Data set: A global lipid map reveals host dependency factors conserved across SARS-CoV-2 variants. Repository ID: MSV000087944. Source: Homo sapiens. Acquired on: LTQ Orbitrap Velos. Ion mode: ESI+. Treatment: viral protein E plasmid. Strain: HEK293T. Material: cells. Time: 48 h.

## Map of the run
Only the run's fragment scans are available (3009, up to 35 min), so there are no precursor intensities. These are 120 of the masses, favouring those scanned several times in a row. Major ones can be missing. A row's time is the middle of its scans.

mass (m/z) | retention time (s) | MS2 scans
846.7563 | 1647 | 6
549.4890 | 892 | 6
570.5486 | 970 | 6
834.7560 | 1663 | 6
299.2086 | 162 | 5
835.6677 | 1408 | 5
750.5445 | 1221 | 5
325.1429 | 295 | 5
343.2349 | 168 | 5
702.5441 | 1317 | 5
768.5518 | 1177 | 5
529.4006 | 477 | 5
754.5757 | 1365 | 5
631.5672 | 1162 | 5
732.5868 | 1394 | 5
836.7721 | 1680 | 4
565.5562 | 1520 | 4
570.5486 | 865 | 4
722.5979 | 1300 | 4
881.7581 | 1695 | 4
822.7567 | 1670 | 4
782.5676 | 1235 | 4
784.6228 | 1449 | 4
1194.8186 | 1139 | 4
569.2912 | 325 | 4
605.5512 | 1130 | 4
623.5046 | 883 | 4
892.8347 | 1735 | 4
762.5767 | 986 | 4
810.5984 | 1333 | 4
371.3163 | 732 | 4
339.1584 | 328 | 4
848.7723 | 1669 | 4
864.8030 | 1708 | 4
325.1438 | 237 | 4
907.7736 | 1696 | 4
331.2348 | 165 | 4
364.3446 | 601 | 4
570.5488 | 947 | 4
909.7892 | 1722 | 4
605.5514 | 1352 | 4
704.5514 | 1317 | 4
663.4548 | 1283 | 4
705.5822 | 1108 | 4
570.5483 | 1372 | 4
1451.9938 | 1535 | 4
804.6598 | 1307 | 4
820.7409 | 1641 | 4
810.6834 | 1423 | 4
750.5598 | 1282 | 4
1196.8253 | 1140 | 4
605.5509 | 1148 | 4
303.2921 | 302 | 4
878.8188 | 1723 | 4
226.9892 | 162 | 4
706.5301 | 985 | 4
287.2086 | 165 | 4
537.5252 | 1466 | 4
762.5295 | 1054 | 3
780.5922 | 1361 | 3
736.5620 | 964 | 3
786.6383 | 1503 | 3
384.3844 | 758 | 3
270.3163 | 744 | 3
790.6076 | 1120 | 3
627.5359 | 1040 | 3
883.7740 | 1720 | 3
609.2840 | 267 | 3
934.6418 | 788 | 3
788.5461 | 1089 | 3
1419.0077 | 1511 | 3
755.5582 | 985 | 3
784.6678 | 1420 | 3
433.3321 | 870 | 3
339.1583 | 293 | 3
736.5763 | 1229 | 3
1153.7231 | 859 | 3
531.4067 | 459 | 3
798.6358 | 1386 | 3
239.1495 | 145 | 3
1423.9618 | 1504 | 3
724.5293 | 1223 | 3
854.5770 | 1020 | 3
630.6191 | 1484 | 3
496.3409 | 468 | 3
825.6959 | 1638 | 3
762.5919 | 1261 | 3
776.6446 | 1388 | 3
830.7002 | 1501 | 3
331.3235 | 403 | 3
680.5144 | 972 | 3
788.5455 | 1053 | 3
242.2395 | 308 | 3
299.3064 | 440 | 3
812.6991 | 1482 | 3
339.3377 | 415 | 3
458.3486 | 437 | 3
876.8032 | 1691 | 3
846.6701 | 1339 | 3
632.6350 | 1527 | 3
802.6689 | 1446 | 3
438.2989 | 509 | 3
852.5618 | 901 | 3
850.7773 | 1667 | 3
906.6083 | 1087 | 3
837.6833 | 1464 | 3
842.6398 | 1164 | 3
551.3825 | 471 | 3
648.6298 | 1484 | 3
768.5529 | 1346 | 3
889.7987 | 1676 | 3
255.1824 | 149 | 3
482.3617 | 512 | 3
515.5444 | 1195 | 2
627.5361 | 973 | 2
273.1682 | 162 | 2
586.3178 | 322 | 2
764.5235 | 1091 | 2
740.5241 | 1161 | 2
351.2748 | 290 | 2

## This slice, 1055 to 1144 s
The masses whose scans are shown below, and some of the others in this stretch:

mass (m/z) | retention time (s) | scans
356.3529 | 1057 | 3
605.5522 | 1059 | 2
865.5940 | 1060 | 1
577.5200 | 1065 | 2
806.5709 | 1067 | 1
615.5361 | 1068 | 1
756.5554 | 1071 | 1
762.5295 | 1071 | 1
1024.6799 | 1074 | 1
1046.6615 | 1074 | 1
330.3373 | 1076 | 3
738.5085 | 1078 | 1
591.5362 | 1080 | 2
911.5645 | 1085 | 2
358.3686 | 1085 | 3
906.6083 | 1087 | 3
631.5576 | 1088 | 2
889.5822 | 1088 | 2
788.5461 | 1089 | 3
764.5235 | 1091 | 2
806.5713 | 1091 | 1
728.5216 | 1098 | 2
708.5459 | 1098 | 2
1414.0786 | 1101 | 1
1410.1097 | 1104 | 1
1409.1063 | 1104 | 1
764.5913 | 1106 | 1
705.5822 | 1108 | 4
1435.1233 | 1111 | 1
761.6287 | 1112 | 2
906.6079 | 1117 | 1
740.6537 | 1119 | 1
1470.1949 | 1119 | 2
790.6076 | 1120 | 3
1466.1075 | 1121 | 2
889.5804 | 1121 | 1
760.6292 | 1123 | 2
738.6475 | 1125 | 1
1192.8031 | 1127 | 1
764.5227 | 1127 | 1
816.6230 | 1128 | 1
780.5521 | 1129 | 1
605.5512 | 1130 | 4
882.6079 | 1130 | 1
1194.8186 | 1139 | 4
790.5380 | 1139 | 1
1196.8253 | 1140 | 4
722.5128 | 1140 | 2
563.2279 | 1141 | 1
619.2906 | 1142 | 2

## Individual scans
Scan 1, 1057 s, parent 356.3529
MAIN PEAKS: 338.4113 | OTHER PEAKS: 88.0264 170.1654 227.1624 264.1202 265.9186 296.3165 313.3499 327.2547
Best ion formula, uncertain: C22H46NO2+. Some main peaks are unassigned, so the spectrum may be mixed.

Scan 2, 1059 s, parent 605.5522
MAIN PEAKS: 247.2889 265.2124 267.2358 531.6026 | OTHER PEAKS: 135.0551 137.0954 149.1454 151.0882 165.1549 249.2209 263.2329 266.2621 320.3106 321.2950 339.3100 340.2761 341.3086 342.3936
Composition C39H73O4+; not identified further. This scan alone may not settle the call. Some main peaks are unassigned, so the spectrum may be mixed.

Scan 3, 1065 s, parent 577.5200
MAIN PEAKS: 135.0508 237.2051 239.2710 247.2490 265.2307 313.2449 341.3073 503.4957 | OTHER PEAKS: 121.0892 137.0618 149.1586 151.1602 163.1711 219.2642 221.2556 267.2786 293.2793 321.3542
Best ion formula, uncertain: C37H69O4+. Some main peaks are unassigned, so the spectrum may be mixed.

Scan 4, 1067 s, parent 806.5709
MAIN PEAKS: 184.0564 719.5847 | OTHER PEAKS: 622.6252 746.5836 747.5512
Best ion formula, uncertain: C46H81NO8P+. This scan alone may not settle the call.

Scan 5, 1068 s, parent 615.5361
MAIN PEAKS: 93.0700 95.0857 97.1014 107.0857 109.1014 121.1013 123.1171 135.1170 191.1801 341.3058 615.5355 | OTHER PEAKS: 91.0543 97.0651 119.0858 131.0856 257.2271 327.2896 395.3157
Best ion formula, uncertain: C40H71O4+. Likely class: Glycerolipids.
Assigned peaks:
  91.0543 C7H7+
  93.0700 C7H9+
  95.0857 C7H11+
  97.0651 C6H9O+
  97.1014 C7H13+
  107.0857 C8H11+
  109.1014 C8H13+
  119.0858 C9H11+
  121.1013 C9H13+
  123.1171 C9H15+
  131.0856 C10H11+
  135.1170 C10H15+
  191.1801 C14H23+
  257.2271 C19H29+
  327.2896 C20H39O3+
  341.3058 C21H41O3+
  395.3157 C24H43O4+
  615.5355 precursor

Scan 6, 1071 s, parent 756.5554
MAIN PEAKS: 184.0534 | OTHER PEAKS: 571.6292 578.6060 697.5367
Tentatively the lipid PC 34:3 (C42H78NO8P, [M+H]+).

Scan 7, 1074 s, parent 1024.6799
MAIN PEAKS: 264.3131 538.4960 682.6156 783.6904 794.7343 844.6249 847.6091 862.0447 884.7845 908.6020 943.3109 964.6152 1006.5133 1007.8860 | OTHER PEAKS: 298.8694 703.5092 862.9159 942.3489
Best ion formula, uncertain: C52H98NO18+. This scan alone may not settle the call. Some main peaks are unassigned, so the spectrum may be mixed.

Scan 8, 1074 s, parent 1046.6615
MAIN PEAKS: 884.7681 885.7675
Best ion formula, uncertain: C52H97NNaO18+. Another ion of the same compound would help confirm this.

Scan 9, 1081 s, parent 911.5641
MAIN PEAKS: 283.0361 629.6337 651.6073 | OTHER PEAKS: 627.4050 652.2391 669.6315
Best ion formula, uncertain: C47H85NaO13P+. This scan alone may not settle the call.

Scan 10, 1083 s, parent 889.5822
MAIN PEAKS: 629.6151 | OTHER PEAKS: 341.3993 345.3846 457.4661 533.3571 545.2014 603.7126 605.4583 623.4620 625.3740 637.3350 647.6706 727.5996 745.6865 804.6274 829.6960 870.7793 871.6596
Tentatively the lipid PI 38:3 (C47H85O13P, [M+H]+). This scan alone may not settle the call.

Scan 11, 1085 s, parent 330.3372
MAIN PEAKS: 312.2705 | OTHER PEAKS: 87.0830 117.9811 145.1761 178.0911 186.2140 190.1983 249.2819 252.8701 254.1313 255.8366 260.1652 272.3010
Best ion formula, uncertain: C20H44NO2+. Some main peaks are unassigned, so the spectrum may be mixed.

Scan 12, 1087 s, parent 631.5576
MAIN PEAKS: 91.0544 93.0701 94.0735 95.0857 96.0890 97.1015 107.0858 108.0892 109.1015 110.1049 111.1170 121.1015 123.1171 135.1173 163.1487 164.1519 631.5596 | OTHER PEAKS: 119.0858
Ranked ion formulas (unconfirmed): C43H71N2O+ 0.12. By mass alone: 163.1487 C12H19+, 135.1173 C10H15+, 123.1171 C9H15+, 121.1015 C9H13+, 119.0858 C9H11+, 111.1170 C8H15+, 109.1015 C8H13+, 107.0858 C8H11+, 97.1015 C7H13+, 95.0857 C7H11+, 93.0701 C7H9+, 91.0544 C7H7+. Commonly read as 91.0544 (benzyl or tropylium), though other structures fit.

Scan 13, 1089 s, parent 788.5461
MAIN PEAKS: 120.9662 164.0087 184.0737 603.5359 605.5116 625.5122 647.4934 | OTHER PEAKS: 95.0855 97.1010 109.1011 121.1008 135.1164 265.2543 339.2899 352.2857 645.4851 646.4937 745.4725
Likely formula C42H78NO10P ([M+H]+, ion C42H79NO10P+). Likely class: Glycerophospholipids.
Assigned peaks:
  95.0855 C7H11+
  97.1010 C7H13+
  109.1011 C8H13+
  121.1008 C9H13+
  135.1164 C10H15+
  184.0737 C5H15NO4P+
  339.2899 C21H39O3+
  352.2857 C21H38NO3+
  603.5359 C39H71O4+
  645.4851 C36H70O7P+

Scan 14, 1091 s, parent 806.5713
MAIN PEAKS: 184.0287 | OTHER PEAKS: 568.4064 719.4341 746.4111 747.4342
Best ion formula, uncertain: C46H81NO8P+. Likely class: Glycerophospholipids.
Assigned peaks:
  184.0287 C8H9O3P+•

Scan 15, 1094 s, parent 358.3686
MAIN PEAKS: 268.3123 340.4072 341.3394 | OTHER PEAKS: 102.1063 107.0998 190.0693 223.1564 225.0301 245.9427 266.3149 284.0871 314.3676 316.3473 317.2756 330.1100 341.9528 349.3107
Composition C22H48NO2+; not identified further.

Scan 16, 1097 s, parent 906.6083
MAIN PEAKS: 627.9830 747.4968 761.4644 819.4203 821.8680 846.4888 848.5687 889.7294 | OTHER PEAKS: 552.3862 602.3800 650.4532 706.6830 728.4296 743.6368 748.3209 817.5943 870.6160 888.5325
Best ion formula, uncertain: C47H89NO13P+. This scan alone may not settle the call.

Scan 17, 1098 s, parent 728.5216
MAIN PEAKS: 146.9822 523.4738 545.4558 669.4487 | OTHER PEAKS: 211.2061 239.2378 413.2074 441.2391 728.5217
Likely formula C38H76NO8P ([M+Na]+, ion C38H76NNaO8P+). Likely class: Glycerophospholipids.
Assigned peaks:
  146.9822 C2H5NaO4P+
  523.4738 C33H63O4+
  669.4487 C35H67NaO8P+ (C3H9N lost)
  728.5217 precursor

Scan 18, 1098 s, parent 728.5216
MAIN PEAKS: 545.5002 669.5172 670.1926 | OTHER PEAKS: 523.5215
Composition C38H76NNaO8P+; not identified further. This scan alone may not settle the call.

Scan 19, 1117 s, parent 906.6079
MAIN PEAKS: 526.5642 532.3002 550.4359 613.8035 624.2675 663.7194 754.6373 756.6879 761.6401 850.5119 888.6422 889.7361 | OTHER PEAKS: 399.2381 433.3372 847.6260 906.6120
Best ion formula, uncertain: C47H89NO13P+. Some main peaks are unassigned, so the spectrum may be mixed.

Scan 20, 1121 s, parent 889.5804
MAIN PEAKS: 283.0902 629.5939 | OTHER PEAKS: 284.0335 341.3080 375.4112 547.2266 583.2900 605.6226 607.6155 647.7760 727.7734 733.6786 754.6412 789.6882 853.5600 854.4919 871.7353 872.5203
Best ion formula, uncertain: C47H86O13P+. This scan alone may not settle the call.

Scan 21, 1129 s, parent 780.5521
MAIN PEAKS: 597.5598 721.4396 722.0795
Composition C42H80NNaO8P+; not identified further. This scan alone may not settle the call. Some main peaks are unassigned, so the spectrum may be mixed.

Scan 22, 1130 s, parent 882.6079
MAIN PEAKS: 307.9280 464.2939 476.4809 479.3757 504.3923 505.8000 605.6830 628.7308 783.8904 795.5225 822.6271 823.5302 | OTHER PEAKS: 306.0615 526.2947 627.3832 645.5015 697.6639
Best ion formula, uncertain: C45H89NO13P+. Another ion of the same compound would help confirm this.

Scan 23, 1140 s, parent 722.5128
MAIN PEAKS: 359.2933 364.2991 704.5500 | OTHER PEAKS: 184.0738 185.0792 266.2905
Best ion formula, uncertain: C41H73NO7P+. This scan alone may not settle the call.
Assigned peaks:
  184.0738 C5H15NO4P+
  364.2991 C19H43NO3P+

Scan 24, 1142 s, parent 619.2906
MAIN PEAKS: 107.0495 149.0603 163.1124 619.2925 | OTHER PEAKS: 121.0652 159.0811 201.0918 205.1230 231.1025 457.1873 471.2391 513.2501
Ranked ion formulas (unconfirmed): C36H43O9+ 0.58. The first would be C36H42O9 as [M+H]+. Assuming C36H43O9+: assigned ions: 513.2501 C29H37O8+, 457.1873 C25H29O8+, 205.1230 C13H17O2+, 163.1124 C11H15O+, 159.0811 C11H11O+, 149.0603 C9H9O2+, 121.0652 C8H9O+, 107.0495 C7H7O+.

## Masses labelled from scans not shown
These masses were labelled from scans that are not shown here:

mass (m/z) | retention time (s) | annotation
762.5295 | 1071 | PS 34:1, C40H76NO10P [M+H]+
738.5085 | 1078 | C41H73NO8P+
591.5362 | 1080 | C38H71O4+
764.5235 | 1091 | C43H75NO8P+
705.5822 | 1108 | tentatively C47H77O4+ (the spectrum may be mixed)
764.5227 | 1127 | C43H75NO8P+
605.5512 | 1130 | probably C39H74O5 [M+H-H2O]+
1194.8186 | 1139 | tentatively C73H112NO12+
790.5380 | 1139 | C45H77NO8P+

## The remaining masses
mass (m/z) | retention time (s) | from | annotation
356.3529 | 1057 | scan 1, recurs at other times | tentatively C22H46NO2+ (the spectrum may be mixed) (perhaps background, or a peak's tail)
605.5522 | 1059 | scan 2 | probably C39H73O4+ (the spectrum may be mixed)
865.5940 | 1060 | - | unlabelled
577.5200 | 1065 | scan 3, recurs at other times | tentatively C37H69O4+ (the spectrum may be mixed) (perhaps background, or a peak's tail)
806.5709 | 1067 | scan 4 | tentatively C46H81NO8P+
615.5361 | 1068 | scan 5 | tentatively C40H71O4+
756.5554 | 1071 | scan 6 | tentatively PC 34:3, C42H78NO8P [M+H]+
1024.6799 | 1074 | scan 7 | tentatively C52H98NO18+ (the spectrum may be mixed)
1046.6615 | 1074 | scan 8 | tentatively C52H97NNaO18+
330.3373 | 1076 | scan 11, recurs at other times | tentatively C20H44NO2+ (the spectrum may be mixed) (perhaps background, or a peak's tail)
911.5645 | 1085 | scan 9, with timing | probably [M+Na]+ of the molecule that gives 889.5822 (tentatively PI 38:3)
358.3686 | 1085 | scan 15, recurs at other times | probably C22H48NO2+ (perhaps background, or a peak's tail)
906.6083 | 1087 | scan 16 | tentatively C47H89NO13P+
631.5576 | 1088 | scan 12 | unlabelled
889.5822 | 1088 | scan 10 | tentatively PI 38:3, C47H85O13P [M+H]+
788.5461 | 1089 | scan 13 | probably C42H78NO10P [M+H]+
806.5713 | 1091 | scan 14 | tentatively C46H81NO8P+
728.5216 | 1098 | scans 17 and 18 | probably C38H76NO8P [M+Na]+
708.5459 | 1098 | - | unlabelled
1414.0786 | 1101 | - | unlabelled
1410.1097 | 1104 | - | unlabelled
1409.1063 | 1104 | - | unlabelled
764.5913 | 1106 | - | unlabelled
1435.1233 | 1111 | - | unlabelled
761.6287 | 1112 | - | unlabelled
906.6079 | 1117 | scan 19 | tentatively C47H89NO13P+ (the spectrum may be mixed)
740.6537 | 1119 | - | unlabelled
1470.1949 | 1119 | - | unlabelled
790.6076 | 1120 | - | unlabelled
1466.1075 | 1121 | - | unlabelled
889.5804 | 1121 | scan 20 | tentatively C47H86O13P+
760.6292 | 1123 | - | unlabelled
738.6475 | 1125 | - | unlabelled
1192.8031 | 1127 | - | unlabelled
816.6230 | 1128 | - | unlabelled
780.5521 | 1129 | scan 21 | probably C42H80NNaO8P+ (the spectrum may be mixed)
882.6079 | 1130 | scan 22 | tentatively C45H89NO13P+
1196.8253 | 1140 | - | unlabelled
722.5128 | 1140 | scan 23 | tentatively C41H73NO7P+
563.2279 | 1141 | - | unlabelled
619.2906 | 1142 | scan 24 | unlabelled

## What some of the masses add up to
- At 1088 s, 2 masses probably come from one molecule, tentatively PI 38:3 (C47H85O13P): 889.5822 [M+H]+ and 911.5645 [M+Na]+.